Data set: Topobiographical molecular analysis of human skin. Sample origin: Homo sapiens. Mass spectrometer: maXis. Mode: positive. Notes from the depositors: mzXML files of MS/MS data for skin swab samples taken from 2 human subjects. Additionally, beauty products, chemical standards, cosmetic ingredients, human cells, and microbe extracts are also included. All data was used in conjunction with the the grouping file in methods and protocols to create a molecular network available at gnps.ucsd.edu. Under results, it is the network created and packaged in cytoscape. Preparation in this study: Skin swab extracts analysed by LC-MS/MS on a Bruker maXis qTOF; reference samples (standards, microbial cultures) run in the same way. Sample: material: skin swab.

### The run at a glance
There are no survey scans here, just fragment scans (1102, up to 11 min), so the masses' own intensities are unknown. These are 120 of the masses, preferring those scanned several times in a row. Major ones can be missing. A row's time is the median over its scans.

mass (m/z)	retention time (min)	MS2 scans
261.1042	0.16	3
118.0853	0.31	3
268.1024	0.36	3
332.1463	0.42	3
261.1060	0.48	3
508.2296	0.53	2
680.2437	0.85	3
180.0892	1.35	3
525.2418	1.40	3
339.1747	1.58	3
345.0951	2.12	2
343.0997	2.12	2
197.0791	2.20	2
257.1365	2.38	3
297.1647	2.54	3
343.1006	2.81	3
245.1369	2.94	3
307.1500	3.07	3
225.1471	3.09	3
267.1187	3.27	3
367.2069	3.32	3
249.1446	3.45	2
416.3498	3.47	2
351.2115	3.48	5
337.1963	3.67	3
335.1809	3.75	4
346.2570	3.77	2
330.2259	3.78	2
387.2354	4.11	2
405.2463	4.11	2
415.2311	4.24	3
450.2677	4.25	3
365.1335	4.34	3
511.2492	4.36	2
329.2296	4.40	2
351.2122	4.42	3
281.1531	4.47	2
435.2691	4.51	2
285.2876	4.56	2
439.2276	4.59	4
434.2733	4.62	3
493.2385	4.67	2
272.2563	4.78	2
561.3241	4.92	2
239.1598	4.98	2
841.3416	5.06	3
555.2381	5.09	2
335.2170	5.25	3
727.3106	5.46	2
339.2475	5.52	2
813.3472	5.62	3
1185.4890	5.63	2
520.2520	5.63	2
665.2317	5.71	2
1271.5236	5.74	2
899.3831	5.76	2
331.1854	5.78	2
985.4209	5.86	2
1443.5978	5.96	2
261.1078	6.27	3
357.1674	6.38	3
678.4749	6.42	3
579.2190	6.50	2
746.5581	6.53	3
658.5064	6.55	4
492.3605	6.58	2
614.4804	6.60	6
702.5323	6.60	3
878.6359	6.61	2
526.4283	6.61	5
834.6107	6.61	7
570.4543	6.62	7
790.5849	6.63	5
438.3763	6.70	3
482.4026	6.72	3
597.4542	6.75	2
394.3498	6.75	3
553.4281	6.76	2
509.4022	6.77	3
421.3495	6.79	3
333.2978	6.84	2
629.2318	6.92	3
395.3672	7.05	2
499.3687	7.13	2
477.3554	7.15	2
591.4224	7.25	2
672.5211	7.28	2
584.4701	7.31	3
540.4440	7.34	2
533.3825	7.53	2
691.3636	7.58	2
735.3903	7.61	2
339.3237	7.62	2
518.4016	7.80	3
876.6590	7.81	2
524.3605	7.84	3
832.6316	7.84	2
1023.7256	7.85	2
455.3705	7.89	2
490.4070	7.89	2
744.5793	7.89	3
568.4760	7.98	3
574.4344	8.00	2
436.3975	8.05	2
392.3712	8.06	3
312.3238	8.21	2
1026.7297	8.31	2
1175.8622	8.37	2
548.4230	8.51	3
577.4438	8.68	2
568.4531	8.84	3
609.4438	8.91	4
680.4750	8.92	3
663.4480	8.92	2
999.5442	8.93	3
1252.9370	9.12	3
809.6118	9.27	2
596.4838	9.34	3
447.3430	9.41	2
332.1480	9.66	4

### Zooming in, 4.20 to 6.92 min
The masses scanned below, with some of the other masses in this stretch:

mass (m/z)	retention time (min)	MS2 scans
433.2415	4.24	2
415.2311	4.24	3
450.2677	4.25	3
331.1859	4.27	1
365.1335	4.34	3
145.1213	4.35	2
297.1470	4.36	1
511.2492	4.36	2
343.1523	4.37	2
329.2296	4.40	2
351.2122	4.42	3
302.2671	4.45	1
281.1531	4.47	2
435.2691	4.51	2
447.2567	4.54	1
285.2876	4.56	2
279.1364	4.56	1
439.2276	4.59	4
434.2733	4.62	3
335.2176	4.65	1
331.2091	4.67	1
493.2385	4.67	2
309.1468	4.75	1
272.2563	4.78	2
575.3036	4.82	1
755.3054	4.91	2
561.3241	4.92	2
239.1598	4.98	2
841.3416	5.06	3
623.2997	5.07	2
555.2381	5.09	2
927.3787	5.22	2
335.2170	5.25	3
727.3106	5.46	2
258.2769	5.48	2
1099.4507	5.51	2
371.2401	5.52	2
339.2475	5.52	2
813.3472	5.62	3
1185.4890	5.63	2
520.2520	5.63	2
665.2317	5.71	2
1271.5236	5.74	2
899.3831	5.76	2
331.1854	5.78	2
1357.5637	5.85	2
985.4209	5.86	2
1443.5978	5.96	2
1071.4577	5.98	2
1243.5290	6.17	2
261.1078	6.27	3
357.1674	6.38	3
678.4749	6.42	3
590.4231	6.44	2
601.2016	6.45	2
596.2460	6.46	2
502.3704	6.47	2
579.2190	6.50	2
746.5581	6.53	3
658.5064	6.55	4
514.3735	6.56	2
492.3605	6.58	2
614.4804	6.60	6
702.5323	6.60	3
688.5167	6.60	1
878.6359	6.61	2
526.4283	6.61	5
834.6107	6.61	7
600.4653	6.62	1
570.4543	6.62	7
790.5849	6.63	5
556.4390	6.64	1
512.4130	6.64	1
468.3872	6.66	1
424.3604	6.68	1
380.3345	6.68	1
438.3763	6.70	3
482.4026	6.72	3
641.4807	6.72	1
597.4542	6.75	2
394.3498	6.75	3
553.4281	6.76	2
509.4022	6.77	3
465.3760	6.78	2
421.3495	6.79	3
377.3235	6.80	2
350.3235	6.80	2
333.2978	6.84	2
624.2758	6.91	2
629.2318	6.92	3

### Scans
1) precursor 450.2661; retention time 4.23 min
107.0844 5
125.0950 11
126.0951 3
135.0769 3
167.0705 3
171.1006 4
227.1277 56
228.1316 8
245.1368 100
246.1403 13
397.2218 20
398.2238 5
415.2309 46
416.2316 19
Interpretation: Tentative composition C21H40NO9+.
Peak assignments:
107.0844 C8H11+
125.0950 C8H13O+
227.1277 C12H19O4+
245.1368 C12H21O5+
397.2218 C21H33O7+ (loss of 2 H2O + NH3)
415.2309 C21H35O8+ (loss of H2O + NH3)

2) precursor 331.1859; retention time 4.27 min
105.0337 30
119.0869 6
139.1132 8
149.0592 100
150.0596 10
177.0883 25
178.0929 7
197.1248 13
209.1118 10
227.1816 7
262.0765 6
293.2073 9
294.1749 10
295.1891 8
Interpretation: Tentative composition C18H28NaO4+. A better scan would help confirm this.
Peak assignments:
105.0337 C7H5O+
149.0592 C9H9O2+
209.1118 C10H18NaO3+

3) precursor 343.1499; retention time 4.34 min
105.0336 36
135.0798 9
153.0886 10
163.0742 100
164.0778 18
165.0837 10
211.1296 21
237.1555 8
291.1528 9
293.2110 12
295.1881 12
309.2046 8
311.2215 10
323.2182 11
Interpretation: Tentatively Di(propylene glycol) dibenzoate, CC(COCC(C)OC(=O)c1ccccc1)OC(=O)c1ccccc1 or a related isomer (C20H22O5, [M+H]+). A better scan would help confirm this.
Candidates for C20H22O5 [M+H]+, with the chance of each:
26% Di(propylene glycol) dibenzoate, CC(COCC(C)OC(=O)c1ccccc1)OC(=O)c1ccccc1
18% 2-(2-benzoyloxypropoxy)propyl benzoate, CC(COC(=O)c1ccccc1)OCC(C)OC(=O)c1ccccc1
5% 3-(3-benzoyloxypropoxy)propyl benzoate, O=C(OCCCOCCCOC(=O)c1ccccc1)c1ccccc1
51% something else
Peak assignments:
105.0336 C7H5O+
135.0798 C9H11O+
153.0886 C9H13O2+
163.0742 C10H11O2+
211.1296 C12H19O3+

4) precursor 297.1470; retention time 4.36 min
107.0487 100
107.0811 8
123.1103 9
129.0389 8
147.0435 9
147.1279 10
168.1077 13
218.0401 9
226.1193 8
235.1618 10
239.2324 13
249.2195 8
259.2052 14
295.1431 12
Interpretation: Ion C19H21O3+, likely [M+H]+ of C19H20O3; structure open. A better scan would help confirm this.
Candidates for C19H20O3 [M+H]+, with the chance of each:
11% Platyphyllenone, O=C(C=CCCc1ccc(O)cc1)CCc1ccc(O)cc1
89% something else
Peak assignments:
107.0487 C7H7O+
147.0435 C9H7O2+

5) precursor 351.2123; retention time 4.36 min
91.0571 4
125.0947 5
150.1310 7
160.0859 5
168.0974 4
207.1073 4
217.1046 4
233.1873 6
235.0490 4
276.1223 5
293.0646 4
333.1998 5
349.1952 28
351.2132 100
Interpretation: Tentative composition C18H32NaO5+. This ion alone may not settle the call.

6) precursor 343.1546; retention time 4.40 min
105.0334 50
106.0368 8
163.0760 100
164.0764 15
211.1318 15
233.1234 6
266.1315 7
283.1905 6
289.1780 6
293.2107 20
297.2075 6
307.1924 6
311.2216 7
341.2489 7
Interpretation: Likely Di(propylene glycol) dibenzoate, CC(COCC(C)OC(=O)c1ccccc1)OC(=O)c1ccccc1 or a close isomer (C20H22O5, [M+H]+).
Candidates for C20H22O5 [M+H]+, with the chance of each:
43% Di(propylene glycol) dibenzoate, CC(COCC(C)OC(=O)c1ccccc1)OC(=O)c1ccccc1
10% 3-(3-benzoyloxypropoxy)propyl benzoate, O=C(OCCCOCCCOC(=O)c1ccccc1)c1ccccc1
8% 2-(2-benzoyloxypropoxy)propyl benzoate, CC(COC(=O)c1ccccc1)OCC(C)OC(=O)c1ccccc1
39% something else
Peak assignments:
105.0334 C7H5O+
163.0760 C10H11O2+
211.1318 C12H19O3+

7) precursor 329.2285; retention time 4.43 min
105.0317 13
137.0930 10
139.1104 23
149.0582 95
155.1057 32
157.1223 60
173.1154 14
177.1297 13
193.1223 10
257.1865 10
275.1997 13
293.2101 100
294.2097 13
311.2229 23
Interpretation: Tentative composition C18H33O5+. A better scan would help confirm this.
Peak assignments:
105.0317 C7H5O+
139.1104 C9H15O+
149.0582 C9H9O2+
155.1057 C9H15O2+
157.1223 C9H17O2+
173.1154 C9H17O3+
257.1865 C18H25O+
275.1997 C18H27O2+ (loss of 3 H2O)
293.2101 C18H29O3+ (loss of 2 H2O)
311.2229 C18H31O4+ (loss of H2O)

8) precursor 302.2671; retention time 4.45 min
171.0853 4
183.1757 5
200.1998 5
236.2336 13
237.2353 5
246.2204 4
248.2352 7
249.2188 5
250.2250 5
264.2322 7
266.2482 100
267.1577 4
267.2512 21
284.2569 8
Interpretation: A weak lead: SPB 17:1;O3, C17H35NO3, [M+H]+.
Peak assignments:
200.1998 C12H26NO+
236.2336 C16H30N+
248.2352 C17H30N+ (loss of 3 H2O)
249.2188 C17H29O+ (loss of 2 H2O + NH3)
266.2482 C17H32NO+ (loss of 2 H2O)
284.2569 C17H34NO2+ (loss of H2O)

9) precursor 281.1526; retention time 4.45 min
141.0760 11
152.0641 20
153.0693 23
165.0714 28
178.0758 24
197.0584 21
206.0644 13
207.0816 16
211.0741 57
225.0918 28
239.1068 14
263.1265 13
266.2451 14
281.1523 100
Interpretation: Tentative composition C19H21O2+.

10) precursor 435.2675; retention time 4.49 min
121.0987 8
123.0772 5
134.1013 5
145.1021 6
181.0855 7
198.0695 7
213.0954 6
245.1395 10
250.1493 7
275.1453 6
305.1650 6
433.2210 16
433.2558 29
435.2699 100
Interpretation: Tentative composition C23H40NaO6+. This ion alone may not settle the call.

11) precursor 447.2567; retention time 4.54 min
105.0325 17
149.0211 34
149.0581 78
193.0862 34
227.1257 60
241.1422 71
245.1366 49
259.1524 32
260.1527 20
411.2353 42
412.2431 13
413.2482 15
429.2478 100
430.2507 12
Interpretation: Tentative composition C22H39O9+.
Peak assignments:
105.0325 C7H5O+
149.0211 C8H5O3+
149.0581 C9H9O2+
193.0862 C11H13O3+
227.1257 C12H19O4+
241.1422 C13H21O4+
245.1366 C12H21O5+
259.1524 C13H23O5+
411.2353 C22H35O7+ (loss of 2 H2O)
429.2478 C22H37O8+ (loss of H2O)

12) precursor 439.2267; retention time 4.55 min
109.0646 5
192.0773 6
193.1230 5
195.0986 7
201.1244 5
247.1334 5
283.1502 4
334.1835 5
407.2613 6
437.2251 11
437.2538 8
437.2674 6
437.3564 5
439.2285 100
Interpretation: Tentative composition C21H36NaO8+. This ion alone may not settle the call.

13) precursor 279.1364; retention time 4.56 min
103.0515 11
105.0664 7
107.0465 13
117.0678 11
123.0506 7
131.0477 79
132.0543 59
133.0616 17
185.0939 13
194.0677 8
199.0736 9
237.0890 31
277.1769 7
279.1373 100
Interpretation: Ion formula C19H19O2+; adduct and structure open. A better scan would help confirm this.
Candidates, with the chance of each:
17% Oc1ccc2cc1Oc1ccc(cc1)CCC=CC=CC2 as [M+H]+
3% Oc1ccc2cc1Oc1ccc(cc1)CCC=CC(O)CC2 as [M+H-H2O]+
80% something else
Peak assignments:
117.0678 C9H9+
131.0477 C9H7O+
185.0939 C13H13O+ (loss of C6H6O)
199.0736 C13H11O2+ (loss of C6H8)
237.0890 C16H13O2+ (loss of C3H6)
279.1373 precursor

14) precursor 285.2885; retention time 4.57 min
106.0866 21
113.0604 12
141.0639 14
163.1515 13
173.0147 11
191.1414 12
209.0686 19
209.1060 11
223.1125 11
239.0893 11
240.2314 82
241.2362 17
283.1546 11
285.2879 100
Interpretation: Tentative composition C17H37N2O+. A better scan would help confirm this. Some main peaks are unassigned, so the spectrum may be mixed.

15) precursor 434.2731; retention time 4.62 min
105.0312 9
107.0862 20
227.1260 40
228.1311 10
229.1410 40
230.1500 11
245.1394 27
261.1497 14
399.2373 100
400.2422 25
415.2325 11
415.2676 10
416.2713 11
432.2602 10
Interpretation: Tentative composition C21H40NO8+.
Peak assignments:
105.0312 C7H5O+
107.0862 C8H11+
227.1260 C12H19O4+
229.1410 C12H21O4+
245.1394 C12H21O5+
399.2373 C21H35O7+ (loss of H2O + NH3)

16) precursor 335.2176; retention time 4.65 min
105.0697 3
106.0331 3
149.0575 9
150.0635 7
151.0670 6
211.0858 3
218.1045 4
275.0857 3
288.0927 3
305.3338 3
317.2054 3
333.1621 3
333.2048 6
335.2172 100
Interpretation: Tentative composition C20H31O4+. A better scan would help confirm this.

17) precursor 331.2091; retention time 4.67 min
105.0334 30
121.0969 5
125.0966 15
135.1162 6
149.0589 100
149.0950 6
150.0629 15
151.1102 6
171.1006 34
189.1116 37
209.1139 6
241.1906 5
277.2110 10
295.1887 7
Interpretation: Tentative composition C17H31O6+. A better scan would help confirm this.
Peak assignments:
105.0334 C7H5O+
125.0966 C8H13O+
135.1162 C10H15+
149.0589 C9H9O2+
149.0950 C10H13O+
151.1102 C10H15O+
171.1006 C9H15O3+
189.1116 C9H17O4+
295.1887 C17H27O4+ (loss of 2 H2O)

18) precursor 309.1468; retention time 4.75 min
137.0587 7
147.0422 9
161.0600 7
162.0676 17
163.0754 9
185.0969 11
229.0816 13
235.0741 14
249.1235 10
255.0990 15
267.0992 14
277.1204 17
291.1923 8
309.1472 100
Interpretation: Ion C20H21O3+, likely [M+H]+ of C20H20O3; structure open. A better scan would help confirm this.
Peak assignments:
137.0587 C8H9O2+
147.0422 C9H7O2+
161.0600 C10H9O2+
163.0754 C10H11O2+
185.0969 C13H13O+
235.0741 C16H11O2+ (loss of C4H10O)
249.1235 C18H17O+ (loss of C2H4O2)
255.0990 C16H15O3+ (loss of C4H6)
267.0992 C17H15O3+ (loss of C3H6)
277.1204 C19H17O2+ (loss of CH4O)
309.1472 precursor

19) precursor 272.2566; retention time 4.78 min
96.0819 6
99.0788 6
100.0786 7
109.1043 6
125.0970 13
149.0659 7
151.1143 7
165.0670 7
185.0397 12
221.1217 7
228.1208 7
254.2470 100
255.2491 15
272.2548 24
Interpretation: Tentative composition C16H34NO2+.
Peak assignments:
96.0819 C6H10N+
99.0788 C6H11O+
125.0970 C8H13O+
254.2470 C16H32NO+ (loss of H2O)
272.2548 precursor

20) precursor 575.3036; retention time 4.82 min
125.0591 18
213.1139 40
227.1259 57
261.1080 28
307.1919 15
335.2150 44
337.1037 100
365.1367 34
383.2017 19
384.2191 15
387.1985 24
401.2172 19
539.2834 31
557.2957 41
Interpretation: Ion formula C28H47O12+; adduct and structure open. A better scan would help confirm this.
Peak assignments:
125.0591 C7H9O2+
227.1259 C12H19O4+
261.1080 C15H17O4+
307.1919 C18H27O4+
383.2017 C20H31O7+
387.1985 C19H31O8+
401.2172 C20H33O8+
539.2834 C28H43O10+ (loss of 2 H2O)
557.2957 C28H45O11+ (loss of H2O)

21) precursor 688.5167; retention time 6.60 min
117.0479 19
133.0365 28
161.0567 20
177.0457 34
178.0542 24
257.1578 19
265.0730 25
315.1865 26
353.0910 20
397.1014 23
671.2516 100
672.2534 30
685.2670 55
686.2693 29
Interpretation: Tentative composition C34H74NO12+. A better scan would help confirm this.

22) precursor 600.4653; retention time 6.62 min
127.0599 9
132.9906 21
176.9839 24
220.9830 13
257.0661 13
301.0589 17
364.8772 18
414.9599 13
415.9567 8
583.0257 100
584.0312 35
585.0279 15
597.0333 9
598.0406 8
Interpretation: Tentative composition C30H66NO10+. A better scan would help confirm this.

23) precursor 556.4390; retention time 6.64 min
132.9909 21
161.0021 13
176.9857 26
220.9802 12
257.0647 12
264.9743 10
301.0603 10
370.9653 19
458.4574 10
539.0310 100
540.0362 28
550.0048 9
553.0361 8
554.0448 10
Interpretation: Tentative composition C28H62NO9+. A better scan would help confirm this. Some main peaks are unassigned, so the spectrum may be mixed.

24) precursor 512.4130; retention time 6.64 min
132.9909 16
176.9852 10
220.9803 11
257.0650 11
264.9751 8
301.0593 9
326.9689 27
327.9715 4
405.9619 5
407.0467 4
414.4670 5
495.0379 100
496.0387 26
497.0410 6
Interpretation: Tentative composition C26H58NO8+. A better scan would help confirm this. Some main peaks are unassigned, so the spectrum may be mixed.

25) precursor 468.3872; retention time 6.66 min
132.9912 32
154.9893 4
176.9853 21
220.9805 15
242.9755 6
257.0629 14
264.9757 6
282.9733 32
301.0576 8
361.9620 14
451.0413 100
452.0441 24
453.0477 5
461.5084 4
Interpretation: Tentative composition C24H54NO7+. A better scan would help confirm this. Some main peaks are unassigned, so the spectrum may be mixed.

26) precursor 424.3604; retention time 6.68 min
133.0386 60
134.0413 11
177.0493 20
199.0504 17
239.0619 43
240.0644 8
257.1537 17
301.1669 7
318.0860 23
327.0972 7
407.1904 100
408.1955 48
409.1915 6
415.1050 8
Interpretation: Tentative composition C22H50NO6+. A better scan would help confirm this. Some main peaks are unassigned, so the spectrum may be mixed.

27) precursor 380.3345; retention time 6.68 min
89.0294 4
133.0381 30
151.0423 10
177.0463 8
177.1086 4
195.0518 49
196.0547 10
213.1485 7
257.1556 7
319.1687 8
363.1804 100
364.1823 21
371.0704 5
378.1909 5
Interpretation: Tentative composition C20H46NO5+. A better scan would help confirm this. Some main peaks are unassigned, so the spectrum may be mixed.

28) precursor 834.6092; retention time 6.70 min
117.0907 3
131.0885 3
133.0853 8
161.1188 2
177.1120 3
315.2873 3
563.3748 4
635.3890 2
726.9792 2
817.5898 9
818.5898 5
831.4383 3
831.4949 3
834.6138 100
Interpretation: Tentative composition C41H88NO15+. A better scan would help confirm this.

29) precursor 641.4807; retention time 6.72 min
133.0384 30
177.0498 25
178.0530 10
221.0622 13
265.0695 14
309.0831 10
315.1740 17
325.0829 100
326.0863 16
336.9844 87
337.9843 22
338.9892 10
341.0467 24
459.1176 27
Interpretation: Ion formula C33H69O11+; adduct and structure open. A better scan would help confirm this.

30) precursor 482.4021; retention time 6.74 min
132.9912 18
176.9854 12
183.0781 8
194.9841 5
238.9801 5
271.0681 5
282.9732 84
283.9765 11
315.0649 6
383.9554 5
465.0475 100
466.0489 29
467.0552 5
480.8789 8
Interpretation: Tentative composition C25H56NO7+. A better scan would help confirm this. Some main peaks are unassigned, so the spectrum may be mixed.

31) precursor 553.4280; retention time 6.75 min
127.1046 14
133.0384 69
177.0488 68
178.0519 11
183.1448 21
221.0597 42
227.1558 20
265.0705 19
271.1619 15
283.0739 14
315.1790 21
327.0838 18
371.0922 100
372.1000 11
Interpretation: Tentative composition C29H61O9+. A better scan would help confirm this. Some main peaks are unassigned, so the spectrum may be mixed.

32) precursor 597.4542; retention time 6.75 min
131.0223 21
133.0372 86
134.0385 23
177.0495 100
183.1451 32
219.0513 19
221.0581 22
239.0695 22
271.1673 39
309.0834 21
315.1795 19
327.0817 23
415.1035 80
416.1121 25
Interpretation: Tentative composition C31H65O10+. A better scan would help confirm this. Some main peaks are unassigned, so the spectrum may be mixed.

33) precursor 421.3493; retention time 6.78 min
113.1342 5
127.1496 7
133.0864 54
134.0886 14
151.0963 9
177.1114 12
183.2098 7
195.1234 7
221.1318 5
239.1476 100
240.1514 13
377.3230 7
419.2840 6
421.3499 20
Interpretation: Ion C23H49O6+, likely [M+H]+ of C23H48O6; structure open.
Candidates for C23H48O6 [M+H]+, with the chance of each:
20% 2-[2-[2-[2-(2-tridecoxyethoxy)ethoxy]ethoxy]ethoxy]ethanol, CCCCCCCCCCCCCOCCOCCOCCOCCOCCO
6% CC(C)CCCCCCCCCCOCCOCCOCCOCCOCCO
74% something else
Peak assignments:
151.0963 C6H15O4+
183.2098 C13H27+
195.1234 C8H19O5+
239.1476 C10H23O6+
377.3230 C21H45O5+ (loss of C2H4O)
421.3499 precursor

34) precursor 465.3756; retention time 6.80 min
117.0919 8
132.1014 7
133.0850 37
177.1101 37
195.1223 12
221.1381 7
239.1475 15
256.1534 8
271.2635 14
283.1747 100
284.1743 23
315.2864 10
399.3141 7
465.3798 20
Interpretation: Tentative composition C25H53O7+. A better scan would help confirm this.
Candidates for C25H52O7 [M+H]+, with the chance of each:
21% CCCCCCCCCCCCCOCCOCCOCCOCCOCCOCCO
5% CCCCCCCCC(CCCC)OCCOCCOCCOCCOCCOCCO
5% CCCCCCCC(CCCCC)OCCOCCOCCOCCOCCOCCO
4% CC(C)CCCCCCCCCCOCCOCCOCCOCCOCCOCCO
4% CCCCCCC(CCCCC)COCCOCCOCCOCCOCCOCCO
61% something else
Peak assignments:
117.0919 C6H13O2+
195.1223 C8H19O5+
239.1475 C10H23O6+
271.2635 C17H35O2+
283.1747 C12H27O7+
315.2864 C19H39O3+
465.3798 precursor

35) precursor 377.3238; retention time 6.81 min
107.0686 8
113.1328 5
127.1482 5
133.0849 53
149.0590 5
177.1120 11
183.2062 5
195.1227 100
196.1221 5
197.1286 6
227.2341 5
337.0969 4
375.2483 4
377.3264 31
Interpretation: Tentatively 2-[2-[2-(2-tridecoxyethoxy)ethoxy]ethoxy]ethanol, CCCCCCCCCCCCCOCCOCCOCCOCCO or a related isomer (C21H44O5, [M+H]+).
Peak assignments:
107.0686 C4H11O3+
113.1328 C8H17+
127.1482 C9H19+
195.1227 C8H19O5+
227.2341 C15H31O+
377.3264 precursor

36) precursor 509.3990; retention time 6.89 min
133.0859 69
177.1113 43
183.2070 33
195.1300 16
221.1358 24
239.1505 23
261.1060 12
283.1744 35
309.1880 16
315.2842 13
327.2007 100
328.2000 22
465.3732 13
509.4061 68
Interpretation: Tentative composition C27H57O8+. A better scan would help confirm this.
Candidates for C27H56O8 [M+H]+, with the chance of each:
17% CCCCCCCCCCCCCOCCOCCOCCOCCOCCOCCOCCO
7% CC(C)CCCCCCCCCCOCCOCCOCCOCCOCCOCCOCCO
76% something else
Peak assignments:
283.1744 C12H27O7+
309.1880 C14H29O7+
315.2842 C19H39O3+
327.2007 C14H31O8+
465.3732 C25H53O7+ (loss of C2H4O)
509.4061 precursor

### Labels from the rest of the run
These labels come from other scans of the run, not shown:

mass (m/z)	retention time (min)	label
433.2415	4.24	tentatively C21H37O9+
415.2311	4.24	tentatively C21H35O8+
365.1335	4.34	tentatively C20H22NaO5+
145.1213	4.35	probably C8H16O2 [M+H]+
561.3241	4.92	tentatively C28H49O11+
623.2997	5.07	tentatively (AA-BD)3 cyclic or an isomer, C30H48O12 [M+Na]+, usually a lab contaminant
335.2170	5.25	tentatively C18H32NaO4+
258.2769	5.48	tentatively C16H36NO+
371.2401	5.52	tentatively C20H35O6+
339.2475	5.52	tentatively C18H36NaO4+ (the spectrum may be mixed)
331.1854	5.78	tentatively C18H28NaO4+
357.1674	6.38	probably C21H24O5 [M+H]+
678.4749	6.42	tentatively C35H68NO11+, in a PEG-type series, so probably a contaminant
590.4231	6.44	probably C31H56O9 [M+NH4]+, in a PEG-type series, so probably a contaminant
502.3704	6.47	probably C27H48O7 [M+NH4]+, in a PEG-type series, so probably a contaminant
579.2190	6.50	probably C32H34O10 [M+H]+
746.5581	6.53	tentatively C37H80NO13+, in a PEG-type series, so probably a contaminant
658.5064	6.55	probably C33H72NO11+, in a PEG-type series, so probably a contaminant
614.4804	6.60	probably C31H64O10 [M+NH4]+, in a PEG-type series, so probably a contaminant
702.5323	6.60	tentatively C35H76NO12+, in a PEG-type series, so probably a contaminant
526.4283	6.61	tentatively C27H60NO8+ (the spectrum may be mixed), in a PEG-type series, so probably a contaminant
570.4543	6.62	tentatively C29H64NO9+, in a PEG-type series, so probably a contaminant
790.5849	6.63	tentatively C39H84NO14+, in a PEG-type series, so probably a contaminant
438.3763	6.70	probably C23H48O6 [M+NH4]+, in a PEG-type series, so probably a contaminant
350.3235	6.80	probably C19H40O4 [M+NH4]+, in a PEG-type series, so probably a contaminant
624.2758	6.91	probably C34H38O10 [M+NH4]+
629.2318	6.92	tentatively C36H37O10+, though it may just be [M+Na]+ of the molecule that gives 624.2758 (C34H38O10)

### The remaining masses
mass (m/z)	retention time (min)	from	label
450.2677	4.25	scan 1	tentatively C21H40NO9+
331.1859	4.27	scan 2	tentatively C18H28NaO4+
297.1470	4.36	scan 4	probably C19H20O3 [M+H]+
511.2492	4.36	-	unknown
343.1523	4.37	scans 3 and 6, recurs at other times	likely Di(propylene glycol) dibenzoate or an isomer, C20H22O5 [M+H]+, usually a lab contaminant (perhaps background, or a peak's tail)
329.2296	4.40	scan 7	tentatively C18H33O5+
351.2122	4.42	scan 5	tentatively C18H32NaO5+
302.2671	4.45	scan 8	tentatively SPB 17:1;O3, C17H35NO3 [M+H]+
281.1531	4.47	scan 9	tentatively C19H21O2+
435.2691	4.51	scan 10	tentatively C23H40NaO6+
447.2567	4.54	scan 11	tentatively C22H39O9+
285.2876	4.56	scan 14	tentatively C17H37N2O+ (the spectrum may be mixed)
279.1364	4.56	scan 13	probably C19H19O2+
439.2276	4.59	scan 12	tentatively C21H36NaO8+
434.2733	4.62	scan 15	tentatively C21H40NO8+
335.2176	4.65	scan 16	tentatively C20H31O4+
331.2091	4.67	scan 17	tentatively C17H31O6+
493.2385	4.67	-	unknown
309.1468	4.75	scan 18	probably C20H20O3 [M+H]+
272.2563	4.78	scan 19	tentatively C16H34NO2+
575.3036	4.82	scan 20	probably C28H47O12+
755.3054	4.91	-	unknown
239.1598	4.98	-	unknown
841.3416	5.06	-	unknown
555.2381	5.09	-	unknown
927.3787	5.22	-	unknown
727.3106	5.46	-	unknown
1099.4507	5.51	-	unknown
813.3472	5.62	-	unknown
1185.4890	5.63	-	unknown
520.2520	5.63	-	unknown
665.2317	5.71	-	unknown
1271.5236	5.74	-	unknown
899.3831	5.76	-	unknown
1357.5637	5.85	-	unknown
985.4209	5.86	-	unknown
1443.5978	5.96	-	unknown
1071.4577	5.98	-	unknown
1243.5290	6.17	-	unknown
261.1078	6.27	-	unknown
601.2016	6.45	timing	probably [M+Na]+ of the molecule that gives 579.2190 (C32H34O10)
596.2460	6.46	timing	probably [M+NH4]+ of the molecule that gives 579.2190 (C32H34O10)
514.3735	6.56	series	likely an ethoxylated polymer, in a series with steps of C2H4O
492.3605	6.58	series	likely an ethoxylated polymer, in a series with steps of C2H4O
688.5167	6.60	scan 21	tentatively C34H74NO12+
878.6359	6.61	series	likely an ethoxylated polymer, in a series with steps of C2H4O
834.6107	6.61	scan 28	tentatively C41H88NO15+, in a PEG-type series, so probably a contaminant
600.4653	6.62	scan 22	tentatively C30H66NO10+, in a PEG-type series, so probably a contaminant
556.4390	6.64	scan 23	tentatively C28H62NO9+ (the spectrum may be mixed), in a PEG-type series, so probably a contaminant
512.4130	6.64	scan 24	tentatively C26H58NO8+ (the spectrum may be mixed), in a PEG-type series, so probably a contaminant
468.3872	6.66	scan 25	tentatively C24H54NO7+ (the spectrum may be mixed), in a PEG-type series, so probably a contaminant
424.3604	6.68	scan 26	tentatively C22H50NO6+ (the spectrum may be mixed), in a PEG-type series, so probably a contaminant
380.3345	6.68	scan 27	tentatively C20H46NO5+ (the spectrum may be mixed), in a PEG-type series, so probably a contaminant
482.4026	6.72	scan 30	tentatively C25H56NO7+ (the spectrum may be mixed), in a PEG-type series, so probably a contaminant
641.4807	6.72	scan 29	probably C33H69O11+, in a PEG-type series, so probably a contaminant
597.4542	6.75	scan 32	tentatively C31H65O10+ (the spectrum may be mixed), in a PEG-type series, so probably a contaminant
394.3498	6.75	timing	probably [M+NH4]+ of the molecule that gives 377.3235 (C21H44O5), usually a lab contaminant
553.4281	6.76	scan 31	tentatively C29H61O9+ (the spectrum may be mixed), in a PEG-type series, so probably a contaminant
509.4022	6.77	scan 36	tentatively C27H57O8+, in a PEG-type series, so probably a contaminant
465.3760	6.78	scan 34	tentatively C25H53O7+, in a PEG-type series, so probably a contaminant
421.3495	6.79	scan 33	probably C23H48O6 [M+H]+, in a PEG-type series, so probably a contaminant
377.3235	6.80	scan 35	tentatively 2-[2-[2-(2-tridecoxyethoxy)ethoxy]ethoxy]ethanol or an isomer, C21H44O5 [M+H]+, usually a lab contaminant
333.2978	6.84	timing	probably [M+H]+ of the molecule that gives 350.3235 (C19H40O4), in a PEG-type series, so probably a contaminant

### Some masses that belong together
- At 6.50 min, 3 masses probably come from one molecule, C32H34O10: 579.2190 [M+H]+, 601.2016 [M+Na]+ and 596.2460 [M+NH4]+.
- At 6.80 min, 2 masses probably come from one molecule, tentatively 2-[2-[2-(2-tridecoxyethoxy)ethoxy]ethoxy]ethanol or an isomer (C21H44O5), usually a lab contaminant: 377.3235 [M+H]+ and 394.3498 [M+NH4]+.
- At 6.80 min, 2 masses probably come from one molecule, C19H40O4, in a PEG-type series, so probably a contaminant: 350.3235 [M+NH4]+ and 333.2978 [M+H]+.